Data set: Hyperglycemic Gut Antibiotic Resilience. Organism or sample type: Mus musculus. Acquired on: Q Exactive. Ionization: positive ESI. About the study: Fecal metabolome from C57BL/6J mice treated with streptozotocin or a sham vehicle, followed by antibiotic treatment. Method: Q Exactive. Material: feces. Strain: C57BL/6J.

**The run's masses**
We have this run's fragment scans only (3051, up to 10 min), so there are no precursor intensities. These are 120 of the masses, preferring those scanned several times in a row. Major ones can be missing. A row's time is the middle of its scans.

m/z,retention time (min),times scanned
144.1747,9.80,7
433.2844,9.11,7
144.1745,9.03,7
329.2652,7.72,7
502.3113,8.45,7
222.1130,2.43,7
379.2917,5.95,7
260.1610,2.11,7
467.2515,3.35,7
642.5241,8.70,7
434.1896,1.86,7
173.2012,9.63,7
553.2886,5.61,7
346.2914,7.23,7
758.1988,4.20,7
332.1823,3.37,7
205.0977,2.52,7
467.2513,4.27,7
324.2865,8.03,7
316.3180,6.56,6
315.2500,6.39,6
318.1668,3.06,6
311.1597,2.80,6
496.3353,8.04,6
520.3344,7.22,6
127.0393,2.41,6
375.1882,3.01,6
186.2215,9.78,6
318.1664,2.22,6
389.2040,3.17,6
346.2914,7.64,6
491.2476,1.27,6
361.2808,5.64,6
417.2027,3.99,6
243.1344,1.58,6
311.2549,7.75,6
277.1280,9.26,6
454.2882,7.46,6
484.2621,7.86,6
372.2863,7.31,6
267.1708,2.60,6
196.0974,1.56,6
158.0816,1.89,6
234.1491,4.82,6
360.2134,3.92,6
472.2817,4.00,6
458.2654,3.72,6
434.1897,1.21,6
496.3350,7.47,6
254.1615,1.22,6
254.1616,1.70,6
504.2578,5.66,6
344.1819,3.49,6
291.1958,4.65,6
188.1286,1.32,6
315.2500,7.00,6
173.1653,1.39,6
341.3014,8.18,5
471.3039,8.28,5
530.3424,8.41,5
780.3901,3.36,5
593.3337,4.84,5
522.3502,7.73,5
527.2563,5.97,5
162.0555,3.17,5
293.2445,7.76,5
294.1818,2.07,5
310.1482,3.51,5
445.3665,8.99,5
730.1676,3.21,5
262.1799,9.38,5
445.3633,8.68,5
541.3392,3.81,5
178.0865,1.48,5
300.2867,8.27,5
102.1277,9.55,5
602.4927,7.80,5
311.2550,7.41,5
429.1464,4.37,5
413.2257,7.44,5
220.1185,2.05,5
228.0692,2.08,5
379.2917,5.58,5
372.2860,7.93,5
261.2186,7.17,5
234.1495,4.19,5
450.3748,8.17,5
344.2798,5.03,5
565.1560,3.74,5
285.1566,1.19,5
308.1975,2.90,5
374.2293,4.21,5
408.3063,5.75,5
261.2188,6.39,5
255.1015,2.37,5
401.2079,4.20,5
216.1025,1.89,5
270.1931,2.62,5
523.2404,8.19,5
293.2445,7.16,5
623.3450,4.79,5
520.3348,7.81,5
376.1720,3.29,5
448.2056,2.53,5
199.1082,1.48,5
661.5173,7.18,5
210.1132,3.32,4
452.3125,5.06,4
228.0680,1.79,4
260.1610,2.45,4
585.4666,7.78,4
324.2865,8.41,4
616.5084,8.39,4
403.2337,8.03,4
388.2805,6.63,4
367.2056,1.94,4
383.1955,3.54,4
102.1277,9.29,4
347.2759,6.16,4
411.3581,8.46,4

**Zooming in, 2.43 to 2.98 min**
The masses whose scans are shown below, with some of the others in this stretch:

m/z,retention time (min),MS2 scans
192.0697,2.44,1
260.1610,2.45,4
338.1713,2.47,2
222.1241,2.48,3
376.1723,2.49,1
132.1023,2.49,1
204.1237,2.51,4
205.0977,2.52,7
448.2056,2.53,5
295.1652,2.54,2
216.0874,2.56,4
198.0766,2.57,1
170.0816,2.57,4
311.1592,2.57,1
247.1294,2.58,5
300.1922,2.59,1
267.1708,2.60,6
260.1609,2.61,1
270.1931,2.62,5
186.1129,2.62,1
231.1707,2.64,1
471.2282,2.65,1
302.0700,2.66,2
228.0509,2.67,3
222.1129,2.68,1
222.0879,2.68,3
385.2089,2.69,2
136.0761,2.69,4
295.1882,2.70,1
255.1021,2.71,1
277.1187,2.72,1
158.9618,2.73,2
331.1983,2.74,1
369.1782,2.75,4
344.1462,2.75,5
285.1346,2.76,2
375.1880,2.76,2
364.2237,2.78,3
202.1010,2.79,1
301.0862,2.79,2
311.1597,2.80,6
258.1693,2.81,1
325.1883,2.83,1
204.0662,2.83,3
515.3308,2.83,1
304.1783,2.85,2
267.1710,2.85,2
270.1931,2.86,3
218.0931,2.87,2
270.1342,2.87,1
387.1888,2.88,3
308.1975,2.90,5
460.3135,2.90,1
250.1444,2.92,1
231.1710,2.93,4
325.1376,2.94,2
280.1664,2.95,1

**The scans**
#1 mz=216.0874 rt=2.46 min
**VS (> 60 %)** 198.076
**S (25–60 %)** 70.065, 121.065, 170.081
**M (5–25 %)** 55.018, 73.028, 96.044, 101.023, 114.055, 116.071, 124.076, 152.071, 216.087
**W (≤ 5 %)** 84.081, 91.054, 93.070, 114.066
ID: [M+H]+ of C9H13NO5, probably Succinyl-L-proline, O=C(O)CCC(=O)N1CCCC1C(=O)O. Confidence 0.76. Class: Carboxylic acids and derivatives.
Fragment ions: 216.087 precursor; 198.076 C9H12NO4+ loss of H2O; 170.081 C8H12NO3+ loss of CH2O2; 152.071 C8H10NO2+ loss of CH2O2 + H2O; 124.076 C7H10NO+ loss of C2H4O4; 121.065 C8H9O+ loss of CH5NO4; 116.071 C5H10NO2+ (*N1CCCC1C(=O)O); 114.055 C5H8NO2+ (*N1CCCC1C(=O)O); 101.023 C4H5O3+ (*C(=O)CCC(=O)O); 96.044 C5H6NO+ loss of C4H8O4; 93.070 C7H9+ loss of C2H5NO5; 91.054 C7H7+ loss of C2H7NO5; 84.081 C5H10N+ loss of C4H4O5; 73.028 C3H5O2+ loss of C6H9NO3; 70.065 C4H8N+ pyrrolinium (proline/pyrrolidine immonium); 55.018 C3H3O+ loss of C6H11NO4
Possible structures for C9H13NO5 [M+H]+ (probability): 0.76 Succinyl-L-proline, O=C(O)CCC(=O)N1CCCC1C(=O)O; 0.24 none of these

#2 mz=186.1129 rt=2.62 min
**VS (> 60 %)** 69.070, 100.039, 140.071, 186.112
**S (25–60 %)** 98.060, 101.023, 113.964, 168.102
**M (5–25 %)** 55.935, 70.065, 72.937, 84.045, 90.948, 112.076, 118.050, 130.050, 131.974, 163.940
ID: The ion is C9H16NO3+. Confidence 0.99.
Fragment ions: 186.112 precursor; 168.102 C9H14NO2+ loss of H2O; 140.071 C7H10NO2+ loss of C2H6O; 130.050 C5H8NO3+ loss of C4H8; 118.050 C4H8NO3+ loss of C5H8; 112.076 C6H10NO+ loss of C3H6O2; 101.023 C4H5O3+ loss of C5H11N; 100.039 C4H6NO2+ loss of C5H10O; 98.060 C5H8NO+ loss of C4H8O2; 84.045 C4H6NO+ loss of C5H10O2; 70.065 C4H8N+ loss of C5H8O3; 69.070 C5H9+ loss of C4H7NO3
Possible structures for C9H17NO4 [M+H-H2O]+ (probability): 0.08 4-[(2-hydroxy-3-methylbutyl)amino]-4-oxobutanoic acid, CC(C)C(O)CNC(=O)CCC(=O)O; 0.05 4-(4-hydroxypentan-2-ylamino)-4-oxobutanoic acid, CC(O)CC(C)NC(=O)CCC(=O)O; 0.87 none of these

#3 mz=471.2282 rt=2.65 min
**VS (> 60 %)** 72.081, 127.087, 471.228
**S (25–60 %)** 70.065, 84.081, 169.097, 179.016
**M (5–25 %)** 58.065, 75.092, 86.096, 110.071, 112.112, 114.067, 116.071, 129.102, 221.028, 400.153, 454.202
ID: Mass differences fit NH3 to 454.202. Small ions: 116.071 C5H10NO2+, 112.112 C7H14N+, 86.096 C5H12N+, 84.081 C5H10N+, 75.092 C3H11N2+, 72.081 C4H10N+, 70.065 C4H8N+, 58.065 C3H8N+. Possible markers: 84.081 (lysine or pipecolate immonium), 70.065 (proline immonium). Candidate ion formulas, none certain: C29H31N2O4+ 0.31; C17H35N4O11+ 0.24.

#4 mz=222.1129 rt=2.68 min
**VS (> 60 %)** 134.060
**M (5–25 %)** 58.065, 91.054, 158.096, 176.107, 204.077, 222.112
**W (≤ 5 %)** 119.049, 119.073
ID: Ion C12H16NO3+, likely [M+H]+ of C12H15NO3; structure open. Confidence 0.86.
Fragment ions: 222.112 precursor; 176.107 C11H14NO+ loss of CH2O2; 158.096 C11H12N+ loss of CH2O2 + H2O; 134.060 C8H8NO+ loss of C4H8O2; 119.049 C8H7O+ loss of C4H9NO2; 91.054 C7H7+ loss of C5H9NO3; 58.065 C3H8N+ loss of C9H8O3

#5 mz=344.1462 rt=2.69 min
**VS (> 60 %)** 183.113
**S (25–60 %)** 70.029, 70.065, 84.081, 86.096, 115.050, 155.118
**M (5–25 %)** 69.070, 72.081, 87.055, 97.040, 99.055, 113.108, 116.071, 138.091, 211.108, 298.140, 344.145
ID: Ion C14H22N3O7+, likely [M+H]+ of C14H21N3O7; structure open. A better scan would help confirm this. Confidence 0.77.
Fragment ions: 344.145 precursor; 298.140 C13H20N3O5+ loss of CH2O2; 211.108 C10H15N2O3+ loss of C4H7NO4; 183.113 C9H15N2O2+ loss of C5H7NO5; 155.118 C8H15N2O+ loss of C6H7NO6; 138.091 C8H12NO+; 116.071 C5H10NO2+; 115.050 C4H7N2O2+; 113.108 C6H13N2+; 99.055 C4H7N2O+; 97.040 C4H5N2O+; 87.055 C3H7N2O+; 86.096 C5H12N+; 84.081 C5H10N+; 72.081 C4H10N+; 70.065 C4H8N+; 70.029 C3H4NO+; 69.070 C5H9+

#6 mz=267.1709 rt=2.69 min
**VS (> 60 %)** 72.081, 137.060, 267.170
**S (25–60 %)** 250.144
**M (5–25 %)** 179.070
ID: [M+H]+ of C14H22N2O3, probably COc1cc(CCC(=O)NCCCCN)ccc1O. Confidence 0.77. Class: Phenols.
Fragment ions: 267.170 precursor; 250.144 C14H20NO3+ loss of NH3; 179.070 C10H11O3+ (*C(=O)CCc1ccc(O)c(OC)c1); 137.060 C8H9O2+ (*Cc1ccc(O)c(OC)c1); 72.081 C4H10N+ (*CCCCN)
Possible structures for C14H22N2O3 [M+H]+ (probability): 0.77 COc1cc(CCC(=O)NCCCCN)ccc1O; 0.23 none of these

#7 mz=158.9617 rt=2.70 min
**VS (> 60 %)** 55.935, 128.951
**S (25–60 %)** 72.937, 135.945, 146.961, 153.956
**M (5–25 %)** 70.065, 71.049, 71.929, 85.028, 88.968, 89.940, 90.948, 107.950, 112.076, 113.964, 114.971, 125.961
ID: Likely salt cluster ion. Confidence 0.80.

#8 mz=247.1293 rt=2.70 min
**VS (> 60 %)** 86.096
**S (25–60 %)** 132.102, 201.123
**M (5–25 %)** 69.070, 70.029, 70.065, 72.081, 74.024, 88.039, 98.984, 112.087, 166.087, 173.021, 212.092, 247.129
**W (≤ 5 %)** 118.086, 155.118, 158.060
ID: Ion C10H19N2O5+, likely [M+H]+ of C10H18N2O5; structure open. Confidence 0.96.
Fragment ions: 247.129 precursor; 212.092 C10H14NO4+ loss of H2O + NH3; 201.123 C9H17N2O3+ loss of CH2O2; 166.087 C9H12NO2+; 158.060 C10H8NO+; 155.118 C8H15N2O+ loss of C2H4O4; 132.102 C6H14NO2+ loss of C4H5NO3; 118.086 C5H12NO2+ loss of C5H7NO3; 88.039 C3H6NO2+ loss of C7H13NO3; 86.096 C5H12N+ loss of C5H7NO5; 74.024 C2H4NO2+ loss of C8H15NO3; 72.081 C4H10N+ loss of C6H9NO5; 70.065 C4H8N+ loss of C6H11NO5; 70.029 C3H4NO+ loss of C7H15NO4; 69.070 C5H9+ loss of C5H10N2O5
Possible structures for C10H18N2O5 [M+H]+ (probability): 0.43 beta-Aspartylleucine, CC(C)CC(NC(=O)CC(N)C(=O)O)C(=O)O; 0.03 Asp-Ile, CCC(C)C(NC(=O)C(N)CC(=O)O)C(=O)O; 0.54 none of these

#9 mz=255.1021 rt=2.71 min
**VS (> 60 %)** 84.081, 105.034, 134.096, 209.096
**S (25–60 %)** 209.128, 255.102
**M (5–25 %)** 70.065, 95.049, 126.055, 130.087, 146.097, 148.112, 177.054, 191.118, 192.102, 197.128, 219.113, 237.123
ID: Mass differences fit CH2O2 to 209.096. Small ions: 84.081 C5H10N+, 70.065 C4H8N+. Possible markers: 84.081 (lysine or pipecolate immonium).

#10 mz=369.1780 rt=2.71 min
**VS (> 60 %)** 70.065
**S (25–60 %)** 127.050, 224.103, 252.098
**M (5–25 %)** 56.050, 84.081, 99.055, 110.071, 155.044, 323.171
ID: Ion C16H25N4O6+, likely [M+H]+ of C16H24N4O6; structure open. Confidence 0.89. Class: Carboxylic acids and derivatives.
Fragment ions: 323.171 C15H23N4O4+ loss of CH2O2; 252.098 C11H14N3O4+ loss of C5H11NO2; 224.103 C10H14N3O3+ loss of C6H11NO3; 155.044 C6H7N2O3+; 127.050 C5H7N2O2+; 110.071 C5H8N3+; 99.055 C4H7N2O+; 84.081 C5H10N+; 70.065 C4H8N+; 56.050 C3H6N+

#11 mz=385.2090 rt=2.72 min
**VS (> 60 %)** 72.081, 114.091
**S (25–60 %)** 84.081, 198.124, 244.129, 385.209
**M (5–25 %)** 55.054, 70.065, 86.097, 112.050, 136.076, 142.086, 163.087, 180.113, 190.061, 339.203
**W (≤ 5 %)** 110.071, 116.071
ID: Mass differences fit CH2O2 to 339.203. Small ions: 86.097 C5H12N+, 84.081 C5H10N+, 72.081 C4H10N+, 70.065 C4H8N+, 55.054 C4H7+. Possible markers: 84.081 (lysine or pipecolate immonium), 70.065 (proline immonium). Candidate ion formulas, none certain: C17H29N4O6+ 0.35.

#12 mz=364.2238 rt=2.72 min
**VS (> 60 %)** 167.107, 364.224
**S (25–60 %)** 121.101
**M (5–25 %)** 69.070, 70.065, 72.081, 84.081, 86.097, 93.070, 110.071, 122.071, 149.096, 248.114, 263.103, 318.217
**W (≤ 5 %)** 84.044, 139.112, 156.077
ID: Ion formula probably C19H30N3O4+. Confidence 0.72.
Fragment ions: 364.224 precursor; 318.217 C18H28N3O2+ loss of CH2O2; 263.103 C13H15N2O4+ loss of C6H15N; 167.107 C10H15O2+ loss of C9H15N3O2; 156.077 C6H10N3O2+; 149.096 C10H13O+; 139.112 C9H15O+; 122.071 C6H8N3+; 121.101 C9H13+; 110.071 C5H8N3+; 93.070 C7H9+; 86.097 C5H12N+; 84.081 C5H10N+; 84.044 C4H6NO+; 72.081 C4H10N+; 70.065 C4H8N+; 69.070 C5H9+

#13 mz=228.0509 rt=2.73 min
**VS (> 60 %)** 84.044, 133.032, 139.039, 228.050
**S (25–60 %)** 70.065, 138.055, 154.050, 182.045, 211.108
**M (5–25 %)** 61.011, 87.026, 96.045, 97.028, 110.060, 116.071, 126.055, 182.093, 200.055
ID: Ion formula probably C9H10NO6+. Confidence 0.76.
Fragment ions: 228.050 precursor; 200.055 C8H10NO5+ loss of CO; 182.045 C8H8NO4+ loss of CH2O2; 154.050 C7H8NO3+ loss of C2H2O3; 139.039 C7H7O3+ loss of C2H3NO3; 138.055 C7H8NO2+ loss of C2H2O4; 126.055 C6H8NO2+ loss of C3H2O4; 110.060 C6H8NO+ loss of C3H2O5; 97.028 C5H5O2+ loss of C4H5NO4; 96.045 C5H6NO+ loss of C4H4O5; 84.044 C4H6NO+ loss of C5H4O5

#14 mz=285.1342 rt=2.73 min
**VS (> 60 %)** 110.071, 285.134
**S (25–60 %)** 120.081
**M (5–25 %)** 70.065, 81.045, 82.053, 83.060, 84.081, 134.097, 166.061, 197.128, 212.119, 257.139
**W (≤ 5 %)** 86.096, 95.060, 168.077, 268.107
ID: Tentatively CYCLO(-HIS-PHE), O=C1NC(Cc2cnc[nH]2)C(=O)NC1Cc1ccccc1 or a related isomer (C15H16N4O2, [M+H]+). Confidence 0.64. Class: Carboxylic acids and derivatives.
Fragment ions: 285.134 precursor; 268.107 C15H14N3O2+ loss of NH3; 257.139 C14H17N4O+ loss of CO; 212.119 C13H14N3+ loss of C2H3NO2; 168.077 C7H10N3O2+ loss of C8H7N; 166.061 C7H8N3O2+ loss of C8H9N; 134.097 C9H12N+ loss of C6H5N3O2; 120.081 C8H10N+ loss of C7H7N3O2; 110.071 C5H8N3+ loss of C10H9NO2; 95.060 C5H7N2+ loss of C10H10N2O2; 86.096 C5H12N+ loss of C10H5N3O2; 84.081 C5H10N+; 83.060 C4H7N2+; 81.045 C4H5N2+; 70.065 C4H8N+

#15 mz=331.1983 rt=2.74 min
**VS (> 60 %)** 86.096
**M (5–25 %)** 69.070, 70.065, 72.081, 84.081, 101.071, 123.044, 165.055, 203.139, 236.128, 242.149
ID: Small ions: 101.071 C4H9N2O+, 86.096 C5H12N+, 84.081 C5H10N+, 72.081 C4H10N+, 70.065 C4H8N+, 69.070 C5H9+. Possible markers: 86.096 (leucine or isoleucine immonium).

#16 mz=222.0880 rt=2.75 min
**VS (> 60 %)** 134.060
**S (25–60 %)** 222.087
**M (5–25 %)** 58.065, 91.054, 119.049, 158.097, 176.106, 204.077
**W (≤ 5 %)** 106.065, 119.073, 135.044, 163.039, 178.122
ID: Ion C10H12N3O3+, likely [M+H]+ of C10H11N3O3; structure open. Confidence 0.86.
Fragment ions: 222.087 precursor; 204.077 C10H10N3O2+ loss of H2O; 163.039 C9H7O3+ loss of CH5N3; 135.044 C8H7O2+ loss of C2H5N3O; 134.060 C8H8NO+ loss of C2H4N2O2; 119.049 C8H7O+ loss of C2H5N3O2; 106.065 C7H8N+ loss of C3H4N2O3; 91.054 C7H7+ loss of C3H5N3O3; 58.065 C3H8N+ loss of C7H4N2O3

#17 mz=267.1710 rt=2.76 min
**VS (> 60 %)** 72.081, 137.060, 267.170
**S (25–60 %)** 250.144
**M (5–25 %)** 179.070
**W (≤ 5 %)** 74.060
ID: [M+H]+ of C14H22N2O3, probably COc1cc(CCC(=O)NCCCCN)ccc1O. Confidence 0.77. Class: Phenols.
Fragment ions: 267.170 precursor; 250.144 C14H20NO3+ loss of NH3; 179.070 C10H11O3+ (*C(=O)CCc1ccc(O)c(OC)c1); 137.060 C8H9O2+ (*Cc1ccc(O)c(OC)c1); 74.060 C3H8NO+ loss of C11H15NO2; 72.081 C4H10N+ (*CCCCN)
Possible structures for C14H22N2O3 [M+H]+ (probability): 0.77 COc1cc(CCC(=O)NCCCCN)ccc1O; 0.23 none of these

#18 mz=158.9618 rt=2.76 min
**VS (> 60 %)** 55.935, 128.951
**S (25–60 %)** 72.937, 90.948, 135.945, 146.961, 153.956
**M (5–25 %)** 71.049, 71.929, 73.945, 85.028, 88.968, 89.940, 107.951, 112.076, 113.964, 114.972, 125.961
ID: Likely salt cluster ion. Confidence 0.80.

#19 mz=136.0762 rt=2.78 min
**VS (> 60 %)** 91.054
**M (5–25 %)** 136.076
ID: The ion is C8H10NO+. Confidence 0.98. Class: Benzene and substituted derivatives. A better scan would help confirm this.
Fragment ions: 136.076 precursor; 91.054 C7H7+ loss of CH3NO

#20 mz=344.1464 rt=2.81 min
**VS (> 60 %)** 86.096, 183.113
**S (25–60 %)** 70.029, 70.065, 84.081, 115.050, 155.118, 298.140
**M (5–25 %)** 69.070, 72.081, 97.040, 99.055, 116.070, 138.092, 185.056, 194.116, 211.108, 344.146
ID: Ion C14H22N3O7+, likely [M+H]+ of C14H21N3O7; structure open. A better scan would help confirm this. Confidence 0.82.
Fragment ions: 344.146 precursor; 298.140 C13H20N3O5+ loss of CH2O2; 211.108 C10H15N2O3+ loss of C4H7NO4; 194.116 C11H16NO2+ loss of C3H6N2O5; 185.056 C7H9N2O4+ loss of C7H13NO3; 183.113 C9H15N2O2+ loss of C5H7NO5; 155.118 C8H15N2O+ loss of C6H7NO6; 138.092 C8H12NO+; 116.070 C5H10NO2+; 115.050 C4H7N2O2+; 99.055 C4H7N2O+; 97.040 C4H5N2O+; 86.096 C5H12N+; 84.081 C5H10N+; 72.081 C4H10N+; 70.065 C4H8N+; 70.029 C3H4NO+; 69.070 C5H9+

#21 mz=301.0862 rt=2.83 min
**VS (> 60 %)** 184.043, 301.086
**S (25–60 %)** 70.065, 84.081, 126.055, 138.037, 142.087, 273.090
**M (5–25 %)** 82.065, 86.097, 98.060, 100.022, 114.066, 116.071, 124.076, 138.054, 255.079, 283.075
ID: Mass differences fit H2O to 283.075, CO to 273.090. Candidate ion formulas, none certain: C12H17N2O5S+ 0.59. Top candidate: [M+H]+ of C12H16N2O5S. If C12H17N2O5S+: fragments: 283.075 C12H15N2O4S+, 273.090 C11H17N2O4S+, 255.079 C11H15N2O3S+, 184.043 C8H10NO2S+, 142.087 C7H12NO2+, 138.054 C7H8NO2+, 138.037 C7H8NS+, 126.055 C6H8NO2+, 124.076 C7H10NO+, 116.071 C5H10NO2+, 100.022 C4H6NS+, 98.060 C5H8NO+, 86.097 C5H12N+, 84.081 C5H10N+, 82.065 C5H8N+, 70.065 C4H8N+.

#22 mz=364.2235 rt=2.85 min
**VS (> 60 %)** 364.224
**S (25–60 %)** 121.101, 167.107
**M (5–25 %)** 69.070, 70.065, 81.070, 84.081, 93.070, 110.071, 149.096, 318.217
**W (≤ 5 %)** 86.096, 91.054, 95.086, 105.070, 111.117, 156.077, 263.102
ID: Ion formula probably C19H30N3O4+. Confidence 0.72.
Fragment ions: 364.224 precursor; 318.217 C18H28N3O2+ loss of CH2O2; 263.102 C13H15N2O4+ loss of C6H15N; 167.107 C10H15O2+ loss of C9H15N3O2; 156.077 C6H10N3O2+; 149.096 C10H13O+; 121.101 C9H13+; 111.117 C8H15+; 110.071 C5H8N3+; 105.070 C8H9+; 95.086 C7H11+; 93.070 C7H9+; 91.054 C7H7+; 86.096 C5H12N+; 84.081 C5H10N+; 81.070 C6H9+; 70.065 C4H8N+; 69.070 C5H9+

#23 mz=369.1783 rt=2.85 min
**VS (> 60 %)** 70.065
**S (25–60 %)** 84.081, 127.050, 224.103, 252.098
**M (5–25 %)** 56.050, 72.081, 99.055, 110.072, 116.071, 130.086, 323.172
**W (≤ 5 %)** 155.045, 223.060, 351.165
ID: Ion C16H25N4O6+, likely [M+H]+ of C16H24N4O6; structure open. Confidence 0.89. Class: Carboxylic acids and derivatives.
Fragment ions: 351.165 C16H23N4O5+ loss of H2O; 323.172 C15H23N4O4+ loss of CH2O2; 252.098 C11H14N3O4+ loss of C5H11NO2; 224.103 C10H14N3O3+ loss of C6H11NO3; 223.060 C11H11O5+ loss of C5H14N4O; 155.045 C6H7N2O3+; 130.086 C6H12NO2+; 127.050 C5H7N2O2+; 116.071 C5H10NO2+; 110.072 C5H8N3+; 99.055 C4H7N2O+; 84.081 C5H10N+; 72.081 C4H10N+; 70.065 C4H8N+; 56.050 C3H6N+

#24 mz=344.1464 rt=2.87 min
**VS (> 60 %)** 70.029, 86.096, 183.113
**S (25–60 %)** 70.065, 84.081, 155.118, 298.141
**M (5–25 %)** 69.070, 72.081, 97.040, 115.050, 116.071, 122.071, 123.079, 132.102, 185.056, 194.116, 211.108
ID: Ion C14H22N3O7+, likely [M+H]+ of C14H21N3O7; structure open. A better scan would help confirm this. Confidence 0.81.
Fragment ions: 298.141 C13H20N3O5+ loss of CH2O2; 211.108 C10H15N2O3+ loss of C4H7NO4; 194.116 C11H16NO2+ loss of C3H6N2O5; 185.056 C7H9N2O4+ loss of C7H13NO3; 183.113 C9H15N2O2+ loss of C5H7NO5; 155.118 C8H15N2O+ loss of C6H7NO6; 132.102 C6H14NO2+; 122.071 C6H8N3+; 116.071 C5H10NO2+; 115.050 C4H7N2O2+; 97.040 C4H5N2O+; 86.096 C5H12N+; 84.081 C5H10N+; 72.081 C4H10N+; 70.065 C4H8N+; 70.029 C3H4NO+; 69.070 C5H9+

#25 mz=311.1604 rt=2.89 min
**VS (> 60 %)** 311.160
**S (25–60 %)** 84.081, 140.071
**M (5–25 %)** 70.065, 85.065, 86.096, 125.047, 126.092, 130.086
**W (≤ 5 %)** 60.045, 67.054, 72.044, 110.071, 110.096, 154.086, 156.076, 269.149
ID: Ion C15H23N2O5+, likely [M+H]+ of C15H22N2O5; structure open. Confidence 0.96. Class: Carboxylic acids and derivatives.
Fragment ions: 311.160 precursor; 269.149 C13H21N2O4+ loss of C2H2O; 154.086 C8H12NO2+ loss of C7H11NO3; 140.071 C7H10NO2+ loss of C8H13NO3; 130.086 C6H12NO2+ loss of C9H11NO3; 126.092 C7H12NO+ loss of C8H11NO4; 110.096 C7H12N+; 86.096 C5H12N+; 85.065 C5H9O+; 84.081 C5H10N+; 72.044 C3H6NO+; 70.065 C4H8N+; 67.054 C5H7+; 60.045 C2H6NO+
Possible structures for C15H22N2O5 [M+H]+ (probability): 0.07 COc1cn(CCCCC(NC(C)=O)C(=O)O)c(C)cc1=O (in silico); 0.03 CCc1c(O)c(=O)ccn1CCCCC(NC(C)=O)C(=O)O (in silico); 0.90 none of these

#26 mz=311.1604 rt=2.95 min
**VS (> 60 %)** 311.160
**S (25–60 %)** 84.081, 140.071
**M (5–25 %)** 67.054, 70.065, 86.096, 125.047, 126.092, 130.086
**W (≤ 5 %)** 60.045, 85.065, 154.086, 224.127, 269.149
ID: Ion C15H23N2O5+, likely [M+H]+ of C15H22N2O5; structure open. Confidence 0.97. Class: Carboxylic acids and derivatives.
Fragment ions: 311.160 precursor; 269.149 C13H21N2O4+ loss of C2H2O; 224.127 C12H18NO3+ loss of C3H5NO2; 154.086 C8H12NO2+ loss of C7H11NO3; 140.071 C7H10NO2+ loss of C8H13NO3; 130.086 C6H12NO2+ loss of C9H11NO3; 126.092 C7H12NO+ loss of C8H11NO4; 86.096 C5H12N+; 85.065 C5H9O+; 84.081 C5H10N+; 70.065 C4H8N+; 67.054 C5H7+; 60.045 C2H6NO+
Possible structures for C15H22N2O5 [M+H]+ (probability): 0.07 COc1cn(CCCCC(NC(C)=O)C(=O)O)c(C)cc1=O (in silico); 0.03 CCc1c(O)c(=O)ccn1CCCCC(NC(C)=O)C(=O)O (in silico); 0.90 none of these

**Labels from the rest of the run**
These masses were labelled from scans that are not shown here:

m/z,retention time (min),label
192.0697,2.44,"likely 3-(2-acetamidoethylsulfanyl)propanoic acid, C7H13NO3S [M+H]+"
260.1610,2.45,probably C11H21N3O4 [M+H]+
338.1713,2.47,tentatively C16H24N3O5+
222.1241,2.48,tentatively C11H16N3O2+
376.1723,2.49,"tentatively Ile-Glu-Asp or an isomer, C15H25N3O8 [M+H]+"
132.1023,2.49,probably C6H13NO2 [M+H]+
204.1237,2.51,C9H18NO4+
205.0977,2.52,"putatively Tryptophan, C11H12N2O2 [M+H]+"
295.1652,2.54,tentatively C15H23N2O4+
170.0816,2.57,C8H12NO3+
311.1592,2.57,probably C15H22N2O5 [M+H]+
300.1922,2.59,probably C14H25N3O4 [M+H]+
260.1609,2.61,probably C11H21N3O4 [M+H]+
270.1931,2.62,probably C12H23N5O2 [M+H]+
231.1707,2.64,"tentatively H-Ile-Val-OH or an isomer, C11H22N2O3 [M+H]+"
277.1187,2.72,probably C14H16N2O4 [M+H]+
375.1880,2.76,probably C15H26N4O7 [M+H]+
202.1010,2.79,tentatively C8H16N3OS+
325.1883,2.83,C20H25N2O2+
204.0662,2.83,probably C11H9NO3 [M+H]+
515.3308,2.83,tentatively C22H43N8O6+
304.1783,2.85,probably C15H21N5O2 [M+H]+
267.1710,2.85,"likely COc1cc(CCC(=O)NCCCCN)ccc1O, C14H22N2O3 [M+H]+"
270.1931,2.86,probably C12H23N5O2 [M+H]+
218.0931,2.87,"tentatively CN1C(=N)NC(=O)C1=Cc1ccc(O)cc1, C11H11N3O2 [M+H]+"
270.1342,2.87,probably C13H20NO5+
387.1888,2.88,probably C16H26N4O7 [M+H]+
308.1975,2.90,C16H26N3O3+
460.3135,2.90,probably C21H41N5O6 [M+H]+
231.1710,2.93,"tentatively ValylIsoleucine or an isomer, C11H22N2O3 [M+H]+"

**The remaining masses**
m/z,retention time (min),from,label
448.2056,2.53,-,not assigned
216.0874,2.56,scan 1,"likely Succinyl-L-proline, C9H13NO5 [M+H]+"
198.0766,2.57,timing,probably [M+H-H2O]+ of the molecule that gives 216.0874 (likely Succinyl-L-proline)
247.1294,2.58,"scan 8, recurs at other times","probably C10H18N2O5 [M+H]+ (perhaps background, or a peak's tail)"
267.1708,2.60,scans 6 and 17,"likely COc1cc(CCC(=O)NCCCCN)ccc1O, C14H22N2O3 [M+H]+"
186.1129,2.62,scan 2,C9H16NO3+
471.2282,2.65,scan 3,not assigned
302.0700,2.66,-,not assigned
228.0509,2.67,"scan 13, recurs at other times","tentatively C9H10NO6+ (perhaps background, or a peak's tail)"
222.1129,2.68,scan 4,probably C12H15NO3 [M+H]+
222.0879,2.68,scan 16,probably C10H11N3O3 [M+H]+
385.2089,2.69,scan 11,not assigned
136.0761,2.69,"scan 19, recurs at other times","probably C8H10NO+ (perhaps background, or a peak's tail)"
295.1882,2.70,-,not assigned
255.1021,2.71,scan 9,not assigned
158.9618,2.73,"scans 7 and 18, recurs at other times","probably a salt cluster ion (perhaps background, or a peak's tail)"
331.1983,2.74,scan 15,not assigned
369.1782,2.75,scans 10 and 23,probably C16H24N4O6 [M+H]+
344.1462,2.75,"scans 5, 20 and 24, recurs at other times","probably C14H21N3O7 [M+H]+ (perhaps background, or a peak's tail)"
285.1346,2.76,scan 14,"tentatively CYCLO(-HIS-PHE) or an isomer, C15H16N4O2 [M+H]+"
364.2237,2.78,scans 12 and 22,tentatively C19H30N3O4+
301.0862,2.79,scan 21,not assigned
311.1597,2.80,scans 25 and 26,probably C15H22N2O5 [M+H]+
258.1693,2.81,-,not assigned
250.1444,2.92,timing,probably [M+H-NH3]+ of the molecule that gives 267.1710 (likely COc1cc(CCC(=O)NCCCCN)ccc1O)
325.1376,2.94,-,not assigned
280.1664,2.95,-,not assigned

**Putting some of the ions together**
- At 2.56 min, 2 masses probably come from one molecule, likely Succinyl-L-proline (C9H13NO5): 216.0874 [M+H]+ and 198.0766 [M+H-H2O]+.
- At 2.85 min, 2 masses probably come from one molecule, likely COc1cc(CCC(=O)NCCCCN)ccc1O (C14H22N2O3): 267.1710 [M+H]+ and 250.1444 [M+H-NH3]+.